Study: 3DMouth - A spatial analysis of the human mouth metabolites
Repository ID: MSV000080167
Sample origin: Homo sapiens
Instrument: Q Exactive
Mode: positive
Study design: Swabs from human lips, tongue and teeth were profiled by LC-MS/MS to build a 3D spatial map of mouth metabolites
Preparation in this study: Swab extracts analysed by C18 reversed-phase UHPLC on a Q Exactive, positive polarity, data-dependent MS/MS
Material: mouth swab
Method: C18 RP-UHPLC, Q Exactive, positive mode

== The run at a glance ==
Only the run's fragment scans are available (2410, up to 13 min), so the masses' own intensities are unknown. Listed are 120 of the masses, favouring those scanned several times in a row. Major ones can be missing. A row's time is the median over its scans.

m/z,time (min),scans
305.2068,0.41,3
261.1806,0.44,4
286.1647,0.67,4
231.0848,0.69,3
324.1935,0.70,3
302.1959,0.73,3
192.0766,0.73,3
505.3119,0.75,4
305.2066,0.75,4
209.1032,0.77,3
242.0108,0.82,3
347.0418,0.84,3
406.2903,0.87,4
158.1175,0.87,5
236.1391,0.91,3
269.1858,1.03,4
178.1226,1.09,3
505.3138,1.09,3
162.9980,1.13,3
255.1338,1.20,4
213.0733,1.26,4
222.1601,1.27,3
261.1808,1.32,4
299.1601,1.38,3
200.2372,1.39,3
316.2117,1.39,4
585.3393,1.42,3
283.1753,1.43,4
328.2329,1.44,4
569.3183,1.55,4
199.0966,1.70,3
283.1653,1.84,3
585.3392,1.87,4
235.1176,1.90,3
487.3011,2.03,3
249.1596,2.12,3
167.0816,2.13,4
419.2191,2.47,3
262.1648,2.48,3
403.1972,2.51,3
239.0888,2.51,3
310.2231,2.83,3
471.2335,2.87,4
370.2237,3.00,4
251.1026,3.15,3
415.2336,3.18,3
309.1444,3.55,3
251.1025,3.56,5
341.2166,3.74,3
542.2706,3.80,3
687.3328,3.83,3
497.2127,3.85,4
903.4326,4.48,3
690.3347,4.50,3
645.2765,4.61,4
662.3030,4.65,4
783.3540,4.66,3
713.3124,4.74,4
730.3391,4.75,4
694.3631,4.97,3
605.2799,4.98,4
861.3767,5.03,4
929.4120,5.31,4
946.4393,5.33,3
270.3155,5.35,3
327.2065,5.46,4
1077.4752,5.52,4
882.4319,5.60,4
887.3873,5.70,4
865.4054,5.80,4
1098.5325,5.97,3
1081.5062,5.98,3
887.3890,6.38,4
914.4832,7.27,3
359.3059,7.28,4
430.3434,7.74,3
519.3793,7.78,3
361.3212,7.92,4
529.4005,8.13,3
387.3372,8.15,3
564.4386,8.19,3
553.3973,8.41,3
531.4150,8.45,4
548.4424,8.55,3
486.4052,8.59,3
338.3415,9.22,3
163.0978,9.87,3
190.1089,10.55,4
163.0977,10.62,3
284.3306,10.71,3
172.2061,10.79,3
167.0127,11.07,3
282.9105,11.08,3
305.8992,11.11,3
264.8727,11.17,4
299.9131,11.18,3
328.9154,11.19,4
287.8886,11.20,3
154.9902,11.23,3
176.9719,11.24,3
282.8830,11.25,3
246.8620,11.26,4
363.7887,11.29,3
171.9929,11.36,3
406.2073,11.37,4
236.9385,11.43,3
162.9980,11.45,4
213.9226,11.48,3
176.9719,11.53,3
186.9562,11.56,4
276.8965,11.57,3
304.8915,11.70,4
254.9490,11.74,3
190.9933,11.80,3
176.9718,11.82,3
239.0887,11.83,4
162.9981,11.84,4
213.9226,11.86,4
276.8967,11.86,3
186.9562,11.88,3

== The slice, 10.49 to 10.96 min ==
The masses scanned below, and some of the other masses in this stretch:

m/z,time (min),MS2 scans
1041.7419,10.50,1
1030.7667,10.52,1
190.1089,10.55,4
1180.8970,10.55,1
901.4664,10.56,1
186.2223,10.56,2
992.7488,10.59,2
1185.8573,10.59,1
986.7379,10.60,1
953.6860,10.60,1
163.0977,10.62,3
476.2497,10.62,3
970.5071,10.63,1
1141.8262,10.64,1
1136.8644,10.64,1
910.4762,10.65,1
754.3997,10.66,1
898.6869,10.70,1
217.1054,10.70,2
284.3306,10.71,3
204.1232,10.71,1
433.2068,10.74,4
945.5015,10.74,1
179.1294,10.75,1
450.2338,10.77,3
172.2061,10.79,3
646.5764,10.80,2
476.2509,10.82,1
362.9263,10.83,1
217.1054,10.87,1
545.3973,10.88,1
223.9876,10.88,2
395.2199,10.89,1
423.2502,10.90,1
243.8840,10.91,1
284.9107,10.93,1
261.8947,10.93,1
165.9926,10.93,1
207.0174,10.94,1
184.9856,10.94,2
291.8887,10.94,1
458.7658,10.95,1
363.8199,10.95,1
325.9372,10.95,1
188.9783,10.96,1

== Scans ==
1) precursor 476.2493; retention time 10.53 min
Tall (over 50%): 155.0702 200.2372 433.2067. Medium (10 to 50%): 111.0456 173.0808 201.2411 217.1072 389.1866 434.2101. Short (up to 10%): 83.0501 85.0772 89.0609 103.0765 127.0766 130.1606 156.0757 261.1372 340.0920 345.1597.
By mass alone: 111.0456 C6H7O2+. Tentative formulas, best first: C22H38NO10+, score 0.26. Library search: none.

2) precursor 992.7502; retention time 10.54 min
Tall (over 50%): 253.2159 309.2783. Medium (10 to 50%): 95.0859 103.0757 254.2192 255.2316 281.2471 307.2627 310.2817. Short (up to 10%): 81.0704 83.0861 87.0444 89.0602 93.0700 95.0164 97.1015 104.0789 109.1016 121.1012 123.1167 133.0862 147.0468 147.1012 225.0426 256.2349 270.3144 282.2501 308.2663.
Best ion formula, uncertain: C50H106NO17+. The call may need more than this one scan. (p = 0.54).
Peak formulas, by exact mass:
- m/z 309.2783 C20H37O2+
- m/z 307.2627 C20H35O2+
- m/z 281.2471 C18H33O2+
- m/z 255.2316 C16H31O2+
- m/z 253.2159 C16H29O2+
- m/z 147.1012 C7H15O3+
- m/z 133.0862 C6H13O3+
- m/z 121.1012 C9H13+
- m/z 109.1016 C8H13+
- m/z 103.0757 C5H11O2+
- m/z 97.1015 C7H13+
- m/z 95.0859 C7H11+
- m/z 89.0602 C4H9O2+
- m/z 83.0861 C6H11+
- m/z 81.0704 C6H9+
Candidates for C50H102O17 [M+NH4]+, with the chance of each:
- CCCCCCCCCCCCCCCCCCOCCOCCOCCOCCOCCOCCOCCOCCOCCOCCOCCOCCOCCOCCOCCOCCO, p=23%
- not listed, p=77%

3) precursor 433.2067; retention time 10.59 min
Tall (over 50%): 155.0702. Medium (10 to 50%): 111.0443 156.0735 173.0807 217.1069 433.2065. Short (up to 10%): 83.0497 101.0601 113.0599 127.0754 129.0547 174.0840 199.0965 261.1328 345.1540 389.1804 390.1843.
Tentatively 1,4,7,14,17,20-hexaoxacyclohexacosane-8,13,21,26-tetrone, O=C1CCCCC(=O)OCCOCCOC(=O)CCCCC(=O)OCCOCCO1 (C20H32O10, [M+H]+). (p = 0.67). Class: Carboxylic acids and derivatives.
Peak formulas, by exact mass:
- m/z 433.2065 precursor
- m/z 389.1804 C18H29O9+ (loss of C2H4O)
- m/z 217.1069 C10H17O5+
- m/z 129.0547 C6H9O3+
- m/z 127.0754 C7H11O2+
- m/z 111.0443 C6H7O2+
- m/z 83.0497 C5H7O+
Candidates for C20H32O10 [M+H]+, with the chance of each:
- 1,4,7,14,17,20-hexaoxacyclohexacosane-8,13,21,26-tetrone, O=C1CCCCC(=O)OCCOCCOC(=O)CCCCC(=O)OCCOCCO1, p=67%
- not listed, p=33%

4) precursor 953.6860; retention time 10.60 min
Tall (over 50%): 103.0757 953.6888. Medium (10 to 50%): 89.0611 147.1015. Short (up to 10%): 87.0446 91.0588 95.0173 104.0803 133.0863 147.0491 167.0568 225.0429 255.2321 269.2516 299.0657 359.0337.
By mass alone: 89.0611 C4H9O2+, 87.0446 C4H7O2+. No formula scored well. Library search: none.

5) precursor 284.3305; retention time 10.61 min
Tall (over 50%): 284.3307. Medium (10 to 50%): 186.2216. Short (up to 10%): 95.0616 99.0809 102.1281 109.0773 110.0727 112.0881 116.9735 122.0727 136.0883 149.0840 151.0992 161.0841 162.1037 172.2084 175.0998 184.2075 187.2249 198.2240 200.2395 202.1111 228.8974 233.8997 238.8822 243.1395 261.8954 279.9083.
Best ion formula, uncertain: C19H42N+. A better scan would help confirm this. (p = 0.81).
Peak formulas, by exact mass:
- m/z 284.3307 precursor
- m/z 186.2216 C12H28N+ (loss of C7H14)
- m/z 102.1281 C6H16N+

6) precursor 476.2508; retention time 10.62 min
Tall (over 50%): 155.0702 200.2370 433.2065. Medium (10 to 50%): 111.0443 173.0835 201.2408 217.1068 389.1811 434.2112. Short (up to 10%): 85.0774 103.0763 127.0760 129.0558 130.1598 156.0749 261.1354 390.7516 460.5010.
Tentative formulas, best first: C22H38NO10+, score 0.37. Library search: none.

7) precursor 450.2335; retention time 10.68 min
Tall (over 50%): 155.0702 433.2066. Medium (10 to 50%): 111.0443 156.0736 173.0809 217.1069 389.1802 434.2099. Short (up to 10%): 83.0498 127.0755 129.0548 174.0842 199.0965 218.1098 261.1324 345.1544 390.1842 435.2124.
[M+NH4]+ of C20H32O10, probably 1,4,7,14,17,20-hexaoxacyclohexacosane-8,13,21,26-tetrone, O=C1CCCCC(=O)OCCOCCOC(=O)CCCCC(=O)OCCOCCO1. (p = 0.74). Class: Carboxylic acids and derivatives.
Peak formulas, by exact mass:
- m/z 433.2066 C20H33O10+ (loss of NH3)
- m/z 389.1802 C18H29O9+ (loss of C2H7NO)
- m/z 217.1069 C10H17O5+
- m/z 129.0548 C6H9O3+
- m/z 111.0443 C6H7O2+
- m/z 83.0498 C5H7O+
Candidates for C20H32O10 [M+NH4]+, with the chance of each:
- 1,4,7,14,17,20-hexaoxacyclohexacosane-8,13,21,26-tetrone, O=C1CCCCC(=O)OCCOCCOC(=O)CCCCC(=O)OCCOCCO1, p=74%
- not listed, p=26%

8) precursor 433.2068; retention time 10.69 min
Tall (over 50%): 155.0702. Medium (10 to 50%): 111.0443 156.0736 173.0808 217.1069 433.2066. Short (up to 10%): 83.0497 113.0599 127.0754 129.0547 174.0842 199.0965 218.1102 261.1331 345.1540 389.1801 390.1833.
Tentatively 1,4,7,14,17,20-hexaoxacyclohexacosane-8,13,21,26-tetrone, O=C1CCCCC(=O)OCCOCCOC(=O)CCCCC(=O)OCCOCCO1 (C20H32O10, [M+H]+). (p = 0.67). Class: Carboxylic acids and derivatives.
Peak formulas, by exact mass:
- m/z 433.2066 precursor
- m/z 389.1801 C18H29O9+ (loss of C2H4O)
- m/z 217.1069 C10H17O5+
- m/z 129.0547 C6H9O3+
- m/z 127.0754 C7H11O2+
- m/z 111.0443 C6H7O2+
- m/z 83.0497 C5H7O+
Candidates for C20H32O10 [M+H]+, with the chance of each:
- 1,4,7,14,17,20-hexaoxacyclohexacosane-8,13,21,26-tetrone, O=C1CCCCC(=O)OCCOCCOC(=O)CCCCC(=O)OCCOCCO1, p=67%
- not listed, p=33%

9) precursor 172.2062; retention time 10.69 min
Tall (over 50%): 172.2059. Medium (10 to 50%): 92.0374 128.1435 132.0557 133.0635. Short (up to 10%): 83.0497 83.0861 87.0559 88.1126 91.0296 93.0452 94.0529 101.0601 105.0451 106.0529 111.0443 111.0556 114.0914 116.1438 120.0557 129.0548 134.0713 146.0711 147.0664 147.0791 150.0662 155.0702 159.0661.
Best ion formula, uncertain: C11H26N+. A better scan would help confirm this.

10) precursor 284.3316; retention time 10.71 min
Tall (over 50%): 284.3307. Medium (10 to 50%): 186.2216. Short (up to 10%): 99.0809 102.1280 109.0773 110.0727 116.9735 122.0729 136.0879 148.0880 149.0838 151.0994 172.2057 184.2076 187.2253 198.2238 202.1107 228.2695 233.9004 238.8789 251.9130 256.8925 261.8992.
Best ion formula, uncertain: C19H42N+. A better scan would help confirm this. (p = 0.81).
Peak formulas, by exact mass:
- m/z 284.3307 precursor
- m/z 186.2216 C12H28N+ (loss of C7H14)
- m/z 172.2057 C11H26N+
- m/z 102.1280 C6H16N+

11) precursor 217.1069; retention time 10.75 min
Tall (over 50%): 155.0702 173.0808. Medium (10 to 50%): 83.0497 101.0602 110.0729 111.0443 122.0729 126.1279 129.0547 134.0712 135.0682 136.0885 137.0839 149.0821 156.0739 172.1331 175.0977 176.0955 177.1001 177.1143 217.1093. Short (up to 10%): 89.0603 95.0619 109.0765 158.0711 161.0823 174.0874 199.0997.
Best ion formula, uncertain: C9H14N4NaO+. (p = 0.90). Class: Carboxylic acids and derivatives.
Peak formulas, by exact mass:
- m/z 217.1093 precursor
- m/z 175.0977 C9H11N4+
- m/z 161.0823 C8H9N4+
- m/z 158.0711 C9H8N3+
- m/z 149.0821 C7H9N4+ (loss of C2H5NaO)
- m/z 137.0839 C8H11NO+•
- m/z 134.0712 C7H8N3+ (loss of C2H6NNaO)
- m/z 129.0547 C7H8NNa+•
- m/z 109.0765 C6H9N2+
- m/z 95.0619 C5H7N2+
- m/z 83.0497 C5H7O+

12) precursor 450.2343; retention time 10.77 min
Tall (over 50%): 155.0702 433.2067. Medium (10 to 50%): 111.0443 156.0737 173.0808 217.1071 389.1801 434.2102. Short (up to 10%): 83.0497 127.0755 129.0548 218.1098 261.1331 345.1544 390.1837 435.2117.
[M+NH4]+ of C20H32O10, probably 1,4,7,14,17,20-hexaoxacyclohexacosane-8,13,21,26-tetrone, O=C1CCCCC(=O)OCCOCCOC(=O)CCCCC(=O)OCCOCCO1. (p = 0.74). Class: Carboxylic acids and derivatives.
Peak formulas, by exact mass:
- m/z 433.2067 C20H33O10+ (loss of NH3)
- m/z 389.1801 C18H29O9+ (loss of C2H7NO)
- m/z 217.1071 C10H17O5+
- m/z 129.0548 C6H9O3+
- m/z 111.0443 C6H7O2+
- m/z 83.0497 C5H7O+
Candidates for C20H32O10 [M+NH4]+, with the chance of each:
- 1,4,7,14,17,20-hexaoxacyclohexacosane-8,13,21,26-tetrone, O=C1CCCCC(=O)OCCOCCOC(=O)CCCCC(=O)OCCOCCO1, p=74%
- not listed, p=26%

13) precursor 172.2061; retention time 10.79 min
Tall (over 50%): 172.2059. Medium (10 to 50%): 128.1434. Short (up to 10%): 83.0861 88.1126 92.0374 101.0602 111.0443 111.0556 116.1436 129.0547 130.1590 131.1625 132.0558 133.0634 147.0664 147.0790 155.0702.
C11H26N+; most likely C11H25N as [M+H]+. No structure assigned. (p = 0.84). Class: Organonitrogen compounds.
Peak formulas, by exact mass:
- m/z 172.2059 precursor
- m/z 130.1590 C8H20N+ (loss of C3H6)
- m/z 128.1434 C8H18N+ (loss of C3H8)
- m/z 116.1436 C7H18N+ (loss of C4H8)
- m/z 88.1126 C5H14N+ (loss of C6H12)
- m/z 83.0861 C6H11+

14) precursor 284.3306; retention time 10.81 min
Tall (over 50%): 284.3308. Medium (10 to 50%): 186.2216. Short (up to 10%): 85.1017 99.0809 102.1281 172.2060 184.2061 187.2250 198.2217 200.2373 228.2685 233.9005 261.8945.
Best ion formula, uncertain: C19H42N+. (p = 0.77).
Peak formulas, by exact mass:
- m/z 284.3308 precursor
- m/z 186.2216 C12H28N+ (loss of C7H14)
- m/z 172.2060 C11H26N+
- m/z 102.1281 C6H16N+

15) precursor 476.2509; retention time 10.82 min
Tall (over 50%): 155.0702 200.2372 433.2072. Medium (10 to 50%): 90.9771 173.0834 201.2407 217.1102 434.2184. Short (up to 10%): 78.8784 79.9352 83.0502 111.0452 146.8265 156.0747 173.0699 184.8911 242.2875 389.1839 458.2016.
By mass alone: 111.0452 C6H7O2+. Tentative formulas, best first: C22H38NO10+, score 0.43. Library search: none.

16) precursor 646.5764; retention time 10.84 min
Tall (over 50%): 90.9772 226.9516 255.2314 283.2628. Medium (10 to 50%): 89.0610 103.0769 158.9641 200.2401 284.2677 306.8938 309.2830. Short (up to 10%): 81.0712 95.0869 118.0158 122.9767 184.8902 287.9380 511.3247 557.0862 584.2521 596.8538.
Likely inorganic or metal-containing ion. A better scan would help confirm this. (p = 0.78)

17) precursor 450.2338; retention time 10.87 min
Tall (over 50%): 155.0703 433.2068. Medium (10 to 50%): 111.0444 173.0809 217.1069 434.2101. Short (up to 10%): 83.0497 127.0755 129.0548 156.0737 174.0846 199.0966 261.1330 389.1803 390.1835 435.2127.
[M+NH4]+ of C20H32O10, probably 1,4,7,14,17,20-hexaoxacyclohexacosane-8,13,21,26-tetrone, O=C1CCCCC(=O)OCCOCCOC(=O)CCCCC(=O)OCCOCCO1. (p = 0.74). Class: Carboxylic acids and derivatives.
Peak formulas, by exact mass:
- m/z 433.2068 C20H33O10+ (loss of NH3)
- m/z 389.1803 C18H29O9+ (loss of C2H7NO)
- m/z 217.1069 C10H17O5+
- m/z 111.0444 C6H7O2+
- m/z 83.0497 C5H7O+
Candidates for C20H32O10 [M+NH4]+, with the chance of each:
- 1,4,7,14,17,20-hexaoxacyclohexacosane-8,13,21,26-tetrone, O=C1CCCCC(=O)OCCOCCOC(=O)CCCCC(=O)OCCOCCO1, p=74%
- not listed, p=26%

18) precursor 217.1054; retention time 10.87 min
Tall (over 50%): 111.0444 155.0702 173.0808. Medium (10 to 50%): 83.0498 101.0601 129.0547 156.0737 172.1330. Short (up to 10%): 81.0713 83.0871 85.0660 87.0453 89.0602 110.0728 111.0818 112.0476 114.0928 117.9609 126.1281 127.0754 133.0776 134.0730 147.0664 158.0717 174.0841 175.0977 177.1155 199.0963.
By mass alone: 89.0602 C4H9O2+. No formula scored well. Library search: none.

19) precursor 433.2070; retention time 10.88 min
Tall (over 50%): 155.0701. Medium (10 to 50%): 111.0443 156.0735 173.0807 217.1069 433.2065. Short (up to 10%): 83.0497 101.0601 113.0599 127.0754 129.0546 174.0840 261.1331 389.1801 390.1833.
Tentatively 1,4,7,14,17,20-hexaoxacyclohexacosane-8,13,21,26-tetrone, O=C1CCCCC(=O)OCCOCCOC(=O)CCCCC(=O)OCCOCCO1 (C20H32O10, [M+H]+). (p = 0.67). Class: Carboxylic acids and derivatives.
Peak formulas, by exact mass:
- m/z 433.2065 precursor
- m/z 389.1801 C18H29O9+ (loss of C2H4O)
- m/z 217.1069 C10H17O5+
- m/z 127.0754 C7H11O2+
- m/z 111.0443 C6H7O2+
- m/z 83.0497 C5H7O+
Candidates for C20H32O10 [M+H]+, with the chance of each:
- 1,4,7,14,17,20-hexaoxacyclohexacosane-8,13,21,26-tetrone, O=C1CCCCC(=O)OCCOCCOC(=O)CCCCC(=O)OCCOCCO1, p=67%
- not listed, p=33%

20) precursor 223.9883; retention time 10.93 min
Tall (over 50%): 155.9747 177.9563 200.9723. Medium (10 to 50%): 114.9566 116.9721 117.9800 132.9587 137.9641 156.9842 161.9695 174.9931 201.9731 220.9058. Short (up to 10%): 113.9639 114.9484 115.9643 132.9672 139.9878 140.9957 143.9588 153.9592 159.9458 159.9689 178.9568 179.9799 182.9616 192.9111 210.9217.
Likely inorganic or metal-containing ion. (p = 0.80)

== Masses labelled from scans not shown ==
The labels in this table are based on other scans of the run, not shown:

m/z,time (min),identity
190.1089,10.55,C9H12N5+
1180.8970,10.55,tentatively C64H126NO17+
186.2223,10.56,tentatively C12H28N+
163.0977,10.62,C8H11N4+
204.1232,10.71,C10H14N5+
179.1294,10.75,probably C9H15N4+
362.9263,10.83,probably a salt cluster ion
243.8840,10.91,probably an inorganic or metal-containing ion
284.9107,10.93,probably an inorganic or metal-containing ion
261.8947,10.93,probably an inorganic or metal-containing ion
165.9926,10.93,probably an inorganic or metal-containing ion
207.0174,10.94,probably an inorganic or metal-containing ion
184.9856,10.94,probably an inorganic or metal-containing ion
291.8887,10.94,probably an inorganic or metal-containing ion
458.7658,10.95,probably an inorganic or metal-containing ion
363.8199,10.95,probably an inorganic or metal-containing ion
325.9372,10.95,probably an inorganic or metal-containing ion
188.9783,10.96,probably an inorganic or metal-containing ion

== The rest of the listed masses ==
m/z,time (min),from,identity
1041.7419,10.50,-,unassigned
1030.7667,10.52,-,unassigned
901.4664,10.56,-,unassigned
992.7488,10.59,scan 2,tentatively C50H106NO17+
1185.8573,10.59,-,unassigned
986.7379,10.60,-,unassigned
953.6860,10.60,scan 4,unassigned
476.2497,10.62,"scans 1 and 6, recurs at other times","unassigned (perhaps background, or a peak's tail)"
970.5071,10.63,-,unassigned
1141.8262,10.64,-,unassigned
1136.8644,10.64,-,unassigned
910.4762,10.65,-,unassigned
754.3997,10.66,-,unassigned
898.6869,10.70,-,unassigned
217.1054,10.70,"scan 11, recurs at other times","tentatively C9H14N4NaO+ (perhaps background, or a peak's tail)"
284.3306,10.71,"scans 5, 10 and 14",tentatively C19H42N+
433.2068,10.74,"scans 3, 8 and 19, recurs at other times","tentatively 1,4,7,14,17,20-hexaoxacyclohexacosane-8,13,21,26-tetrone, C20H32O10 [M+H]+, usually a lab contaminant (perhaps background, or a peak's tail)"
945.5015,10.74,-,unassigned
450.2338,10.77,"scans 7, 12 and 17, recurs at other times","likely 1,4,7,14,17,20-hexaoxacyclohexacosane-8,13,21,26-tetrone, C20H32O10 [M+NH4]+, usually a lab contaminant (perhaps background, or a peak's tail)"
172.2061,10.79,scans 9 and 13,probably C11H25N [M+H]+
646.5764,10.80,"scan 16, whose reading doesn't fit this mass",unassigned
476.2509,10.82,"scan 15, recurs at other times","unassigned (perhaps background, or a peak's tail)"
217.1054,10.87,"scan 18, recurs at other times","unassigned (perhaps background, or a peak's tail)"
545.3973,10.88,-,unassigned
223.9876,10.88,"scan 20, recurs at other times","probably an inorganic or metal-containing ion (perhaps background, or a peak's tail)"
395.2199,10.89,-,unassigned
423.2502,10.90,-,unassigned